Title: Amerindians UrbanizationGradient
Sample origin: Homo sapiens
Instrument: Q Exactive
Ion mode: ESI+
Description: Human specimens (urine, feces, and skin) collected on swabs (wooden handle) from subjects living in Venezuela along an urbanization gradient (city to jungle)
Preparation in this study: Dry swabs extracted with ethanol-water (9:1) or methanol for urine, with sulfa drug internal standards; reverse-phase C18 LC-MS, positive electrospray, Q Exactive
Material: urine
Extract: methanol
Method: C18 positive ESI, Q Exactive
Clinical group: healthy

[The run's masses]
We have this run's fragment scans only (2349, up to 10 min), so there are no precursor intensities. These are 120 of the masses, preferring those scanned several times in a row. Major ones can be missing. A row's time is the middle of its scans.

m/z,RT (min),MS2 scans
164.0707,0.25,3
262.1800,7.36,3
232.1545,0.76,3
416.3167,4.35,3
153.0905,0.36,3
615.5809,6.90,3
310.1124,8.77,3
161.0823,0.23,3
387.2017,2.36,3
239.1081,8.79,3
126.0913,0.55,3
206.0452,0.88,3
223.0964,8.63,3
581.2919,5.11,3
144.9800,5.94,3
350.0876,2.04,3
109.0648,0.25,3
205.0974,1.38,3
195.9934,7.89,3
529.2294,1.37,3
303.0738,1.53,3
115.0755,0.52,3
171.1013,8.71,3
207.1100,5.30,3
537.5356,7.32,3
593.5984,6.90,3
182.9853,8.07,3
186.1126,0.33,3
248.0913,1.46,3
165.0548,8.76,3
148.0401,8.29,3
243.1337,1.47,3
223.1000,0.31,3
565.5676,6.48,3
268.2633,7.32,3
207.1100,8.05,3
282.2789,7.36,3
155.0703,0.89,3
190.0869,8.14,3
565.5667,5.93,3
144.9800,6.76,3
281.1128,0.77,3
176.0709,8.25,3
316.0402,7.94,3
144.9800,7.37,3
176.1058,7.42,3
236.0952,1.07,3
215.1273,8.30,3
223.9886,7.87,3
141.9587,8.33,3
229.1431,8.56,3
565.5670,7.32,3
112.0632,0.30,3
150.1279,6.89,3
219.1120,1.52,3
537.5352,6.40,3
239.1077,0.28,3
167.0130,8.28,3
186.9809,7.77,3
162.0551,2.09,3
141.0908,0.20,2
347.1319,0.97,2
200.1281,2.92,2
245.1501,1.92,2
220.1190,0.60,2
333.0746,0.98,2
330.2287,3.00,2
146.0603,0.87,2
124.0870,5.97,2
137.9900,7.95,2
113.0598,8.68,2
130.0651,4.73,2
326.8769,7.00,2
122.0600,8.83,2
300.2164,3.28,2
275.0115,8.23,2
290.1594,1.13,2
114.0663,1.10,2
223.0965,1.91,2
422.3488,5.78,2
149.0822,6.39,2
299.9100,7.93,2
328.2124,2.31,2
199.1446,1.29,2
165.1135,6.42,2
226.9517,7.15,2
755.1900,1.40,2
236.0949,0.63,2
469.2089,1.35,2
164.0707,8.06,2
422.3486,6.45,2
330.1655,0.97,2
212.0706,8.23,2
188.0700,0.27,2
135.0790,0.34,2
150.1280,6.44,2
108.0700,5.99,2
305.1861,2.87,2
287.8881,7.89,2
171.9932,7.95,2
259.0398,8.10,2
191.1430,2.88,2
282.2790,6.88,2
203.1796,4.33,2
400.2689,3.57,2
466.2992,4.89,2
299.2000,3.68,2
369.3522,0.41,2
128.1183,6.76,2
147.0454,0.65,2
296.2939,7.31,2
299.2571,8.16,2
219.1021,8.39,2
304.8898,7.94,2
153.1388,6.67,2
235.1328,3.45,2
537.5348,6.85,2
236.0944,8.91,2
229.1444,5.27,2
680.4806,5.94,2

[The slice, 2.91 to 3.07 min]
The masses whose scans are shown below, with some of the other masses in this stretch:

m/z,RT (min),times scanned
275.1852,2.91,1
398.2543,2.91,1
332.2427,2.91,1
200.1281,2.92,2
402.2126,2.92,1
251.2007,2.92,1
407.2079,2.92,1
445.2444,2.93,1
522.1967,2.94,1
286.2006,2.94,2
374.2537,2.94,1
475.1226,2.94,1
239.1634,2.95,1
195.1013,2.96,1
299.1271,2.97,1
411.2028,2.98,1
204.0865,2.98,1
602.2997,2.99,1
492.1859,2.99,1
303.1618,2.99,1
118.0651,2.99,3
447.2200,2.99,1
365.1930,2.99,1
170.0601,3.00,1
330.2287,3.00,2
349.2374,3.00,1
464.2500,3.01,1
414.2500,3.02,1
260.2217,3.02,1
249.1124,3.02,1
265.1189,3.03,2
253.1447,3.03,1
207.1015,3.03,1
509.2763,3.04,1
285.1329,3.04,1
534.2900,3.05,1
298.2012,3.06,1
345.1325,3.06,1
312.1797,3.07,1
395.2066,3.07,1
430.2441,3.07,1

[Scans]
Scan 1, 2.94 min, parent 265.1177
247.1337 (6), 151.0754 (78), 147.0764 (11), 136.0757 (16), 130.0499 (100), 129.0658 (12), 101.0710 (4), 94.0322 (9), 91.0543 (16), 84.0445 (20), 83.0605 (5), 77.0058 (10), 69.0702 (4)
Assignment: C13H16N2O4, seen as [M+H]+; assigned to Phenylacetylglutamine, NC(=O)CCC(NC(=O)Cc1ccccc1)C(=O)O.
Candidates for C13H16N2O4 [M+H]+, with the chance of each:
- Phenylacetylglutamine, NC(=O)CCC(NC(=O)Cc1ccccc1)C(=O)O, p=92%
- none of these, p=8%
Fragment ions:
- 83.0605 C4H7N2+
- 84.0445 C4H6NO+
- 91.0543 C7H7+ benzyl/tropylium
- 129.0658 C5H9N2O2+
- 130.0499 C5H8NO3+
- 136.0757 C8H10NO+
- 147.0764 C5H11N2O3+
- 151.0754 C9H11O2+

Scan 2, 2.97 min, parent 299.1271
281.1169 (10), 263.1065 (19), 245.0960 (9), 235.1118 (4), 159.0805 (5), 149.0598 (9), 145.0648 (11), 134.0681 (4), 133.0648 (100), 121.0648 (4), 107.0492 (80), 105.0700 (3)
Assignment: Putatively Enterolactone (C18H18O4, [M+H]+): O=C1OCC(Cc2cccc(O)c2)C1Cc1cccc(O)c1 No standard was run, so an isomer is possible.
Fragment ions:
- 105.0700 C8H9+
- 107.0492 C7H7O+
- 121.0648 C8H9O+
- 133.0648 C9H9O+
- 145.0648 C10H9O+
- 149.0598 C9H9O2+
- 159.0805 C11H11O+
- 235.1118 C17H15O+ (loss of CH2O2 + H2O)
- 245.0960 C18H13O+ (loss of 3 H2O)
- 263.1065 C18H15O2+ (loss of 2 H2O)
- 281.1169 C18H17O3+ (loss of H2O)

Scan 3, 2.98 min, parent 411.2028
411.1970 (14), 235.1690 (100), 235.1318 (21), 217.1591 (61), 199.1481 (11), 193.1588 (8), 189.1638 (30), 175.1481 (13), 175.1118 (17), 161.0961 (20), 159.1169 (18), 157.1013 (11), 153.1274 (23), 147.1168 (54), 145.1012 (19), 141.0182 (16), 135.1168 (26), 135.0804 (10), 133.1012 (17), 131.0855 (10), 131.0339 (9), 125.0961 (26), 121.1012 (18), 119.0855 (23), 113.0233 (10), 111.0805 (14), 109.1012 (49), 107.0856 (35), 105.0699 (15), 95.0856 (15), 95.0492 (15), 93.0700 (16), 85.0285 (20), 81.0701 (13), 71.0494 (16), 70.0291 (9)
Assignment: Tentative composition C21H31O8+. This scan alone may not settle the call.
Fragment ions:
- 71.0494 C4H7O+
- 81.0701 C6H9+
- 85.0285 C4H5O2+
- 93.0700 C7H9+
- 95.0492 C6H7O+
- 95.0856 C7H11+
- 105.0699 C8H9+
- 107.0856 C8H11+
- 109.1012 C8H13+
- 111.0805 C7H11O+
- 113.0233 C5H5O3+
- 119.0855 C9H11+
- 121.1012 C9H13+
- 125.0961 C8H13O+
- 131.0339 C5H7O4+
- 131.0855 C10H11+
- 133.1012 C10H13+
- 135.0804 C9H11O+
- 135.1168 C10H15+
- 141.0182 C6H5O4+
- 145.1012 C11H13+
- 147.1168 C11H15+
- 153.1274 C10H17O+
- 157.1013 C12H13+
- 159.1169 C12H15+
- 161.0961 C11H13O+
- 175.1118 C12H15O+
- 175.1481 C13H19+
- 189.1638 C14H21+
- 193.1588 C13H21O+
- 199.1481 C15H19+
- 217.1591 C15H21O+
- 235.1690 C15H23O2+
- 411.1970 C21H31O8+ (precursor)

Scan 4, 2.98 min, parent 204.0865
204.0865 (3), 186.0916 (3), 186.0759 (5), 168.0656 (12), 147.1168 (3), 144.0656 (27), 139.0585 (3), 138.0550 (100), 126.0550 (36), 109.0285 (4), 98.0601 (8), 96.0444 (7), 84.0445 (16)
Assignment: Composition C8H14NO5+; not identified further.
Fragment ions:
- 84.0445 C4H6NO+
- 96.0444 C5H6NO+
- 98.0601 C5H8NO+
- 126.0550 C6H8NO2+ (loss of C2H6O3)
- 138.0550 C7H8NO2+
- 144.0656 C6H10NO3+ (loss of C2H4O2)
- 168.0656 C8H10NO3+ (loss of 2 H2O)
- 186.0759 C8H12NO4+ (loss of H2O)
- 204.0865 C8H14NO5+ (precursor)

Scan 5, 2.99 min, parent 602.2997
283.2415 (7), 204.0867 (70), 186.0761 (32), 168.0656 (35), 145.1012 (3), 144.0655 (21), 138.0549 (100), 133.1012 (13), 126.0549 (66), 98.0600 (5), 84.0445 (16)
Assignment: Tentative composition C29H48NO10S+.
Fragment ions:
- 84.0445 C4H6NO+
- 98.0600 C5H8NO+
- 126.0549 C6H8NO2+
- 133.1012 C10H13+
- 138.0549 C7H8NO2+
- 144.0655 C6H10NO3+
- 168.0656 C8H10NO3+
- 186.0761 C8H12NO4+
- 204.0867 C8H14NO5+
- 283.2415 C21H31+

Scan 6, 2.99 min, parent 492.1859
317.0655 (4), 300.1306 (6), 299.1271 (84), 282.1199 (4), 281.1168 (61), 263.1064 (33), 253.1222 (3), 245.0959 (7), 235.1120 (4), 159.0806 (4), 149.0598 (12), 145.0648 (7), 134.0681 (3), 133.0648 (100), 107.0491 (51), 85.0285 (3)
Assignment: Tentatively Enterolactone 3''-glucuronide, O=C1OCC(Cc2cccc(OC3OC(C(=O)O)C(O)C(O)C3O)c2)C1Cc1cccc(O)c1 or a related isomer (C24H26O10, [M+NH4]+).
Candidates for C24H26O10 [M+NH4]+, with the chance of each:
- Enterolactone 3''-glucuronide, O=C1OCC(Cc2cccc(OC3OC(C(=O)O)C(O)C(O)C3O)c2)C1Cc1cccc(O)c1, p=26%
- Enterolactone 3'-glucuronide, O=C1OCC(Cc2cccc(O)c2)C1Cc1cccc(OC2OC(C(=O)O)C(O)C(O)C2O)c1, p=24%
- none of these, p=50%
Fragment ions:
- 107.0491 C7H7O+
- 133.0648 C9H9O+
- 145.0648 C10H9O+
- 149.0598 C9H9O2+
- 235.1120 C17H15O+
- 245.0959 C18H13O+
- 263.1064 C18H15O2+
- 281.1168 C18H17O3+
- 299.1271 C18H19O4+
- 317.0655 C16H13O7+

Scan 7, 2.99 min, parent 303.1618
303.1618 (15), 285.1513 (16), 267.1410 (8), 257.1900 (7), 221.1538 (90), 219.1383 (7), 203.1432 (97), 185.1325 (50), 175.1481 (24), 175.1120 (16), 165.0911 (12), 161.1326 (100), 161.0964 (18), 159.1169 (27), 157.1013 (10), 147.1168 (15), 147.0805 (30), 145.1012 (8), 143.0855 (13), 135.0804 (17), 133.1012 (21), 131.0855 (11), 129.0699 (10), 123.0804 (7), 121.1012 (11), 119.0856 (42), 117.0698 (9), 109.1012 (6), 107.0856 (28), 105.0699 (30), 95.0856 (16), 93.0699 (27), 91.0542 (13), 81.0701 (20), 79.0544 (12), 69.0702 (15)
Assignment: Formula candidates: C15H27O4S+, score 0.86. If right, neutral C15H26O4S, [M+H]+. Under C15H27O4S+: assigned product ions: 285.1513 C15H25O3S+, 267.1410 C15H23O2S+, 221.1538 C14H21O2+, 219.1383 C14H19O2+, 203.1432 C14H19O+, 185.1325 C14H17+, 175.1481 C13H19+, 175.1120 C12H15O+, 165.0911 C10H13O2+, 161.1326 C12H17+, 161.0964 C11H13O+, 159.1169 C12H15+, 157.1013 C12H13+, 147.1168 C11H15+, 147.0805 C10H11O+, 145.1012 C11H13+, 143.0855 C11H11+, 135.0804 C9H11O+, 133.1012 C10H13+, 131.0855 C10H11+, 129.0699 C10H9+, 123.0804 C8H11O+, 121.1012 C9H13+, 119.0856 C9H11+, 117.0698 C9H9+, 109.1012 C8H13+, 107.0856 C8H11+, 105.0699 C8H9+, 95.0856 C7H11+, 93.0699 C7H9+, 91.0542 C7H7+, 81.0701 C6H9+, 79.0544 C6H7+, 69.0702 C5H9+. Mass differences fit H2O to 285.1513.

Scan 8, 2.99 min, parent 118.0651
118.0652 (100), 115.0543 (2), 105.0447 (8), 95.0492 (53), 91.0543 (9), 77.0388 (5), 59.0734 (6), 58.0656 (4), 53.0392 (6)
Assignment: Composition C8H8N+; not identified further.

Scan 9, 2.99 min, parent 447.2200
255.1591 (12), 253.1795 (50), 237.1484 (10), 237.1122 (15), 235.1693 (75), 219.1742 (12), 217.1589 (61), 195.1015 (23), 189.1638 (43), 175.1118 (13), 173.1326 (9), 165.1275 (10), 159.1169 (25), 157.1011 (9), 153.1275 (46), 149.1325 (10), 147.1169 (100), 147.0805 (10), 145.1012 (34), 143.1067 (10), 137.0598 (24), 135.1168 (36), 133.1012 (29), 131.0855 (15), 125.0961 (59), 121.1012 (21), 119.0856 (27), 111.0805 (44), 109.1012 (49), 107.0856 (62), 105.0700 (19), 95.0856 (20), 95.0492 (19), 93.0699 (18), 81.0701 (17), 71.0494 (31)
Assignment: Composition C21H35O10+; not identified further.
Fragment ions:
- 71.0494 C4H7O+
- 81.0701 C6H9+
- 93.0699 C7H9+
- 95.0492 C6H7O+
- 95.0856 C7H11+
- 105.0700 C8H9+
- 107.0856 C8H11+
- 109.1012 C8H13+
- 111.0805 C7H11O+
- 119.0856 C9H11+
- 121.1012 C9H13+
- 125.0961 C8H13O+
- 131.0855 C10H11+
- 133.1012 C10H13+
- 135.1168 C10H15+
- 137.0598 C8H9O2+
- 143.1067 C8H15O2+
- 145.1012 C11H13+
- 147.0805 C10H11O+
- 147.1169 C11H15+
- 149.1325 C11H17+
- 153.1275 C10H17O+
- 157.1011 C12H13+
- 159.1169 C12H15+
- 165.1275 C11H17O+
- 173.1326 C13H17+
- 175.1118 C12H15O+
- 189.1638 C14H21+
- 195.1015 C11H15O3+
- 217.1589 C15H21O+
- 219.1742 C15H23O+
- 235.1693 C15H23O2+
- 237.1122 C13H17O4+
- 237.1484 C14H21O3+
- 253.1795 C15H25O3+
- 255.1591 C14H23O4+

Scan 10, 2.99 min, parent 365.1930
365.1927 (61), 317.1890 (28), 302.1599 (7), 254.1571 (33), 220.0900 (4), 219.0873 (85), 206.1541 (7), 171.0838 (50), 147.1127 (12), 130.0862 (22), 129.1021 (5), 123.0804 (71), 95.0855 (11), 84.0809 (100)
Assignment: Formula candidates: C16H33N2O3S2+, score 0.81; C16H25N6O4+, score 0.11. If right, neutral C16H32N2O3S2, [M+H]+. Under C16H33N2O3S2+: assigned ions: 317.1890 C15H29N2O3S+, 302.1599 C15H28NOS2+, 254.1571 C14H24NOS+, 219.0873 C10H19OS2+, 206.1541 C13H20NO+, 171.0838 C9H15OS+, 147.1127 C6H15N2O2+, 130.0862 C6H12NO2+, 129.1021 C6H13N2O+, 123.0804 C8H11O+, 95.0855 C7H11+, 84.0809 C5H10N+. Mass differences fit CH4S to 317.1890.

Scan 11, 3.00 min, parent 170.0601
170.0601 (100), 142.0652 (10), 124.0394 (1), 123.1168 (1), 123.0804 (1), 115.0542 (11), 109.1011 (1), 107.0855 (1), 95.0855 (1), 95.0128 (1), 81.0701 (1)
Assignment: Composition C11H8NO+; not identified further.
Fragment ions:
- 115.0542 C9H7+ (loss of C2HNO)
- 142.0652 C10H8N+ (loss of CO)
- 170.0601 C11H8NO+ (precursor)

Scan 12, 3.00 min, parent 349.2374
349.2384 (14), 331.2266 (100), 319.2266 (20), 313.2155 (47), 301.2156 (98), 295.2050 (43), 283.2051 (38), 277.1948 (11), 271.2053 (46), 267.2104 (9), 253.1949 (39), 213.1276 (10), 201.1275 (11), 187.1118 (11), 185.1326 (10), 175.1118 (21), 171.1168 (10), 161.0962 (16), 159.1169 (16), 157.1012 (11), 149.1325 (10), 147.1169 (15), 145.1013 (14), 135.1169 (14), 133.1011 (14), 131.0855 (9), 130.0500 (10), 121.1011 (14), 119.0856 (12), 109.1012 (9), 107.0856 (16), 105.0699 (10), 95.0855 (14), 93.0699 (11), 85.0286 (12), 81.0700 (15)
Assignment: Composition C21H33O4+; not identified further.
Fragment ions:
- 81.0700 C6H9+
- 85.0286 C4H5O2+
- 93.0699 C7H9+
- 95.0855 C7H11+
- 105.0699 C8H9+
- 107.0856 C8H11+
- 109.1012 C8H13+
- 119.0856 C9H11+
- 121.1011 C9H13+
- 131.0855 C10H11+
- 133.1011 C10H13+
- 135.1169 C10H15+
- 145.1013 C11H13+
- 147.1169 C11H15+
- 149.1325 C11H17+
- 157.1012 C12H13+
- 159.1169 C12H15+
- 161.0962 C11H13O+
- 171.1168 C13H15+
- 175.1118 C12H15O+
- 185.1326 C14H17+
- 187.1118 C13H15O+
- 201.1275 C14H17O+
- 253.1949 C19H25+
- 267.2104 C20H27+
- 271.2053 C19H27O+ (loss of C2H6O3)
- 277.1948 C21H25+
- 283.2051 C20H27O+
- 295.2050 C21H27O+ (loss of 3 H2O)
- 301.2156 C20H29O2+ (loss of CH4O2)
- 313.2155 C21H29O2+ (loss of 2 H2O)
- 319.2266 C20H31O3+ (loss of CH2O)
- 331.2266 C21H31O3+ (loss of H2O)
- 349.2384 C21H33O4+ (precursor)

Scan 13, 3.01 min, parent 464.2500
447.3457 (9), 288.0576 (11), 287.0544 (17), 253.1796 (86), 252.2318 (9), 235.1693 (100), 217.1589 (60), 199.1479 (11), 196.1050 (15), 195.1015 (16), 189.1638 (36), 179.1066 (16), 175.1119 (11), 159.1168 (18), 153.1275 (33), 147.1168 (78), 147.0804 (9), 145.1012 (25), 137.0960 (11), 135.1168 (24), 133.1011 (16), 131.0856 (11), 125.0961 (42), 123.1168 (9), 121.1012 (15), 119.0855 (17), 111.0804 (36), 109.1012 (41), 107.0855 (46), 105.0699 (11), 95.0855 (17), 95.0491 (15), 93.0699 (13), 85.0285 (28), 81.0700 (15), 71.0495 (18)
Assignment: C21H38NO10+; most likely C21H34O10 as [M+NH4]+. No structure assigned.
Fragment ions:
- 71.0495 C4H7O+
- 81.0700 C6H9+
- 85.0285 C4H5O2+
- 93.0699 C7H9+
- 95.0491 C6H7O+
- 95.0855 C7H11+
- 105.0699 C8H9+
- 107.0855 C8H11+
- 109.1012 C8H13+
- 111.0804 C7H11O+
- 119.0855 C9H11+
- 121.1012 C9H13+
- 123.1168 C9H15+
- 125.0961 C8H13O+
- 131.0856 C10H11+
- 133.1011 C10H13+
- 135.1168 C10H15+
- 137.0960 C9H13O+
- 145.1012 C11H13+
- 147.0804 C10H11O+
- 147.1168 C11H15+
- 153.1275 C10H17O+
- 159.1168 C12H15+
- 175.1119 C12H15O+
- 179.1066 C11H15O2+
- 189.1638 C14H21+
- 195.1015 C11H15O3+
- 199.1479 C15H19+
- 217.1589 C15H21O+
- 235.1693 C15H23O2+
- 252.2318 C16H30NO+
- 253.1796 C15H25O3+

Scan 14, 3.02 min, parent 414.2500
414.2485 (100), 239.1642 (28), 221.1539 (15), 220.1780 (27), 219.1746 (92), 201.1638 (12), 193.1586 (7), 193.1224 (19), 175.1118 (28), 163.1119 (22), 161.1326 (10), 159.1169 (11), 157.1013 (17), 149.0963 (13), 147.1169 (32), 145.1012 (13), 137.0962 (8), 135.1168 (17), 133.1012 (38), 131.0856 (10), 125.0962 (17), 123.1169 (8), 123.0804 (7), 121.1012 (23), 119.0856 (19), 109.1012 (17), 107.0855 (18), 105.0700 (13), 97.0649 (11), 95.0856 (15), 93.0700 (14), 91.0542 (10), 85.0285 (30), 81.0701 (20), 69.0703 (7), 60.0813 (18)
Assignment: C21H36NO7+; most likely C21H35NO7 as [M+H]+. No structure assigned. This scan alone may not settle the call.
Fragment ions:
- 60.0813 C3H10N+
- 69.0703 C5H9+
- 81.0701 C6H9+
- 85.0285 C4H5O2+
- 91.0542 C7H7+
- 93.0700 C7H9+
- 95.0856 C7H11+
- 97.0649 C6H9O+
- 105.0700 C8H9+
- 107.0855 C8H11+
- 109.1012 C8H13+
- 119.0856 C9H11+
- 121.1012 C9H13+
- 123.0804 C8H11O+
- 123.1169 C9H15+
- 125.0962 C8H13O+
- 131.0856 C10H11+
- 133.1012 C10H13+
- 135.1168 C10H15+
- 137.0962 C9H13O+
- 145.1012 C11H13+
- 147.1169 C11H15+
- 149.0963 C10H13O+
- 157.1013 C12H13+
- 159.1169 C12H15+
- 161.1326 C12H17+
- 163.1119 C11H15O+
- 175.1118 C12H15O+
- 193.1224 C12H17O2+
- 193.1586 C13H21O+
- 201.1638 C15H21+
- 219.1746 C15H23O+
- 221.1539 C14H21O2+
- 239.1642 C14H23O3+
- 414.2485 C21H36NO7+ (precursor)

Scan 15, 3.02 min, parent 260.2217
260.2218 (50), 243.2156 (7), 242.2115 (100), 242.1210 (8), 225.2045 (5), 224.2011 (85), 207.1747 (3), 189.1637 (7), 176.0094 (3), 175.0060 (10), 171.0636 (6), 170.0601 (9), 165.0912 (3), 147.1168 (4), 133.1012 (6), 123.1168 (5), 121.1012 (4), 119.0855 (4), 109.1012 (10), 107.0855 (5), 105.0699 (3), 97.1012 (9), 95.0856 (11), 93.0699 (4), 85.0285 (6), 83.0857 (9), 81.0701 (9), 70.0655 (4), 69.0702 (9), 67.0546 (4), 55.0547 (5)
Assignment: C14H30NO3+; most likely C14H29NO3 as [M+H]+. No structure assigned. Likely class: Fatty Acyls.
Fragment ions:
- 55.0547 C4H7+
- 69.0702 C5H9+
- 70.0655 C4H8N+
- 81.0701 C6H9+
- 83.0857 C6H11+
- 85.0285 C4H5O2+
- 95.0856 C7H11+
- 97.1012 C7H13+
- 107.0855 C8H11+
- 109.1012 C8H13+
- 119.0855 C9H11+
- 123.1168 C9H15+
- 133.1012 C10H13+
- 147.1168 C11H15+
- 189.1637 C14H21+
- 224.2011 C14H26NO+ (loss of 2 H2O)
- 242.2115 C14H28NO2+ (loss of H2O)
- 260.2218 C14H30NO3+ (precursor)

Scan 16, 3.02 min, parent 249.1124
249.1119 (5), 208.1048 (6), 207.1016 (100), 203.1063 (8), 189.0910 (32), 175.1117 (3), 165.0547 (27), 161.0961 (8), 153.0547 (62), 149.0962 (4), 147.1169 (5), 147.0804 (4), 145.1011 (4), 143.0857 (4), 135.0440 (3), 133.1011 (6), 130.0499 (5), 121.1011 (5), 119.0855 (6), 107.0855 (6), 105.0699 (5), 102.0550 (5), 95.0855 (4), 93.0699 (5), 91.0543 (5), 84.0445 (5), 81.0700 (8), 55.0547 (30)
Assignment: Composition C14H17O4+; not identified further.
Fragment ions:
- 55.0547 C4H7+
- 81.0700 C6H9+
- 91.0543 C7H7+
- 93.0699 C7H9+
- 95.0855 C7H11+
- 105.0699 C8H9+
- 107.0855 C8H11+
- 119.0855 C9H11+
- 121.1011 C9H13+
- 133.1011 C10H13+
- 147.1169 C11H15+
- 153.0547 C8H9O3+ (loss of C6H8O)
- 161.0961 C11H13O+ (loss of C3H4O3)
- 165.0547 C9H9O3+ (loss of C5H8O)
- 189.0910 C12H13O2+ (loss of C2H4O2)
- 203.1063 C13H15O2+ (loss of CH2O2)
- 207.1016 C12H15O3+ (loss of C2H2O)
- 249.1119 C14H17O4+ (precursor)

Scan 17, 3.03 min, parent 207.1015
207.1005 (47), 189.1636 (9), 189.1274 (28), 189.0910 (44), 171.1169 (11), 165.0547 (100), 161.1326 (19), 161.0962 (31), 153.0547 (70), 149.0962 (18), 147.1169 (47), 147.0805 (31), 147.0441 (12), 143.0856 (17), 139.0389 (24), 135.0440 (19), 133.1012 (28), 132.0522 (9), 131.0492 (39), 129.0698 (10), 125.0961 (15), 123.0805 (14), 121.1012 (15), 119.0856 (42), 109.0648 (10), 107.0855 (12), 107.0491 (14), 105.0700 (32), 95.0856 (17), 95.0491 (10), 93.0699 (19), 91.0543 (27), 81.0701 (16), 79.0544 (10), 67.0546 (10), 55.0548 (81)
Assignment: Composition C12H15O3+; not identified further.
Fragment ions:
- 55.0548 C4H7+
- 67.0546 C5H7+
- 79.0544 C6H7+
- 81.0701 C6H9+
- 91.0543 C7H7+
- 93.0699 C7H9+
- 95.0491 C6H7O+
- 95.0856 C7H11+
- 105.0700 C8H9+
- 107.0491 C7H7O+
- 107.0855 C8H11+
- 109.0648 C7H9O+ (loss of C5H6O2)
- 119.0856 C9H11+ (loss of C3H4O3)
- 121.1012 C9H13+ (loss of C3H2O3)
- 123.0805 C8H11O+ (loss of C4H4O2)
- 125.0961 C8H13O+ (loss of C4H2O2)
- 129.0698 C10H9+ (loss of C2H6O3)
- 131.0492 C9H7O+ (loss of C3H8O2)
- 133.1012 C10H13+ (loss of C2H2O3)
- 135.0440 C8H7O2+ (loss of C4H8O)
- 139.0389 C7H7O3+ (loss of C5H8)
- 143.0856 C11H11+ (loss of CH2O2 + H2O)
- 147.0441 C9H7O2+ (loss of C3H8O)
- 147.0805 C10H11O+ (loss of C2H4O2)
- 149.0962 C10H13O+ (loss of C2H2O2)
- 153.0547 C8H9O3+ (loss of C4H6)
- 161.0962 C11H13O+ (loss of CH2O2)
- 165.0547 C9H9O3+ (loss of C3H6)
- 189.0910 C12H13O2+ (loss of H2O)
- 207.1005 C12H15O3+ (precursor)

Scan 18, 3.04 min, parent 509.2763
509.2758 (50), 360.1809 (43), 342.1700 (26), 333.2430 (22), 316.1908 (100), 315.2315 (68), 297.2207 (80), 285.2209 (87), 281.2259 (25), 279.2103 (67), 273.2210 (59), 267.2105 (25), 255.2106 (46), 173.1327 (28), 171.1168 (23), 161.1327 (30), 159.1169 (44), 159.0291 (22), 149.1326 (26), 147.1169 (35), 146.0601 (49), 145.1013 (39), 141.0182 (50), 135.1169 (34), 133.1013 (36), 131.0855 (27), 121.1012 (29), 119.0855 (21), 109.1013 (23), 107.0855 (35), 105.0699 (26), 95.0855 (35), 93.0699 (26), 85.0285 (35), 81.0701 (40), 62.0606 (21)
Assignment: Formula candidates: C28H37N4O5+, score 0.12. Mass differences fit C6H8O6 to 333.2430. By mass alone: 173.1327 C13H17+, 171.1168 C13H15+, 161.1327 C12H17+, 159.1169 C12H15+, 149.1326 C11H17+, 147.1169 C11H15+, 145.1013 C11H13+, 135.1169 C10H15+, 133.1013 C10H13+, 131.0855 C10H11+, 121.1012 C9H13+, 119.0855 C9H11+, 109.1013 C8H13+, 107.0855 C8H11+, 105.0699 C8H9+, 95.0855 C7H11+, 93.0699 C7H9+, 85.0285 C4H5O2+, 81.0701 C6H9+, 62.0606 C2H8NO+.

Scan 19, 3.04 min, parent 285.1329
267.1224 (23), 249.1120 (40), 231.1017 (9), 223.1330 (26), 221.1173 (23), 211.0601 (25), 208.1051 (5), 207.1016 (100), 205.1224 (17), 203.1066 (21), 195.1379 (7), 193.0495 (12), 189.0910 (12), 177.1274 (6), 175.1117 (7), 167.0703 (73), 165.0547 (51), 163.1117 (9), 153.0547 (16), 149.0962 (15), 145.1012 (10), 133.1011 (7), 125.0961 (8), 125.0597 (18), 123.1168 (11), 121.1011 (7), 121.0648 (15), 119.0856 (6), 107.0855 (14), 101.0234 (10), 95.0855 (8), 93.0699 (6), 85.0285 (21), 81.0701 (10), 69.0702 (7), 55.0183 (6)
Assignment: C14H21O6+; most likely C14H20O6 as [M+H]+. No structure assigned.
Candidates for C14H20O6 [M+H]+, with the chance of each:
- Cc1c(CCCC(C)O)oc(CCC(=O)O)c1C(=O)O, p=21%
- none of these, p=79%
Fragment ions:
- 55.0183 C3H3O+
- 69.0702 C5H9+
- 81.0701 C6H9+
- 85.0285 C4H5O2+
- 93.0699 C7H9+
- 95.0855 C7H11+
- 101.0234 C4H5O3+
- 107.0855 C8H11+
- 119.0856 C9H11+
- 121.0648 C8H9O+
- 121.1011 C9H13+
- 123.1168 C9H15+
- 125.0597 C7H9O2+
- 125.0961 C8H13O+
- 133.1011 C10H13+
- 145.1012 C11H13+
- 149.0962 C10H13O+
- 153.0547 C8H9O3+
- 163.1117 C11H15O+
- 165.0547 C9H9O3+
- 167.0703 C9H11O3+
- 175.1117 C12H15O+
- 177.1274 C12H17O+
- 189.0910 C12H13O2+
- 195.1379 C12H19O2+ (loss of C2H2O4)
- 203.1066 C13H15O2+
- 205.1224 C13H17O2+ (loss of CH4O4)
- 207.1016 C12H15O3+ (loss of C2H6O3)
- 211.0601 C10H11O5+ (loss of C4H10O)
- 221.1173 C13H17O3+ (loss of CH2O2 + H2O)
- 223.1330 C13H19O3+ (loss of CH2O3)
- 231.1017 C14H15O3+ (loss of 3 H2O)
- 249.1120 C14H17O4+ (loss of 2 H2O)
- 267.1224 C14H19O5+ (loss of H2O)

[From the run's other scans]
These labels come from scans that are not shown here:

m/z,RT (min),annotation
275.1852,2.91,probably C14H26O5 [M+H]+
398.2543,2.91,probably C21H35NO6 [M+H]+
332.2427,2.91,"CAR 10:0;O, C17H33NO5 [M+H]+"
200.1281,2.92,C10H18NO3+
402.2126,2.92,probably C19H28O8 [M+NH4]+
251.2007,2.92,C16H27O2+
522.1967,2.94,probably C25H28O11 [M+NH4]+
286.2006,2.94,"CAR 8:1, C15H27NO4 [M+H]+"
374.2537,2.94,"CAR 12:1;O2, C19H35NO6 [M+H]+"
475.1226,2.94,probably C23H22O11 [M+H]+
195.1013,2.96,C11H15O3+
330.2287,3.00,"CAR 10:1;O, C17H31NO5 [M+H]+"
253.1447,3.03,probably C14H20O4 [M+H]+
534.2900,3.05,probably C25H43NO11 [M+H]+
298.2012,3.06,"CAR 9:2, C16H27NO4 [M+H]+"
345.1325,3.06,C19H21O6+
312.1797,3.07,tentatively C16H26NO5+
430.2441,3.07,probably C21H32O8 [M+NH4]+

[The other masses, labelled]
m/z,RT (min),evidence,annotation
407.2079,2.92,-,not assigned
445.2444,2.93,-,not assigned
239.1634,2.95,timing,probably [M+H-2H2O]+ of the molecule that gives 275.1852 (C14H26O5)
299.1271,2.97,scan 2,"putatively Enterolactone, C18H18O4 [M+H]+"
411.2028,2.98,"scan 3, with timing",probably [M+H-2H2O]+ of the molecule that gives 464.2500 (C21H34O10)
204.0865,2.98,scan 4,C8H14NO5+
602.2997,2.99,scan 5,tentatively C29H48NO10S+
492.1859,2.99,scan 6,"tentatively Enterolactone 3''-glucuronide or an isomer, C24H26O10 [M+NH4]+"
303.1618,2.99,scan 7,not assigned
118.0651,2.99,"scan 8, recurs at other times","probably C8H8N+ (perhaps background, or a peak's tail)"
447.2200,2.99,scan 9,C21H35O10+
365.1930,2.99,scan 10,not assigned
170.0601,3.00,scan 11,C11H8NO+
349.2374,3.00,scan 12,C21H33O4+
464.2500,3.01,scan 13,probably C21H34O10 [M+NH4]+
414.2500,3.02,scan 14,probably C21H35NO7 [M+H]+
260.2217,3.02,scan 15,probably C14H29NO3 [M+H]+
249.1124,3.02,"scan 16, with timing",probably [M+H-2H2O]+ of the molecule that gives 285.1329 (C14H20O6)
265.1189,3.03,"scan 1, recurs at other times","Phenylacetylglutamine, C13H16N2O4 [M+H]+ (perhaps background, or a peak's tail)"
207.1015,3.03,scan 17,C12H15O3+
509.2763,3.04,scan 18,not assigned
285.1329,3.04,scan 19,probably C14H20O6 [M+H]+
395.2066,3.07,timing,probably [M+H-H2O]+ of the molecule that gives 430.2441 (C21H32O8)

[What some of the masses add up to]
- At 2.91 min, 2 masses probably come from one molecule, C14H26O5: 275.1852 [M+H]+ and 239.1634 [M+H-2H2O]+.
- At 3.01 min, 2 masses probably come from one molecule, C21H34O10: 464.2500 [M+NH4]+ and 411.2028 [M+H-2H2O]+.
- At 3.04 min, 2 masses probably come from one molecule, C14H20O6: 285.1329 [M+H]+ and 249.1124 [M+H-2H2O]+.
- At 3.07 min, 2 masses probably come from one molecule, C21H32O8: 430.2441 [M+NH4]+ and 395.2066 [M+H-H2O]+.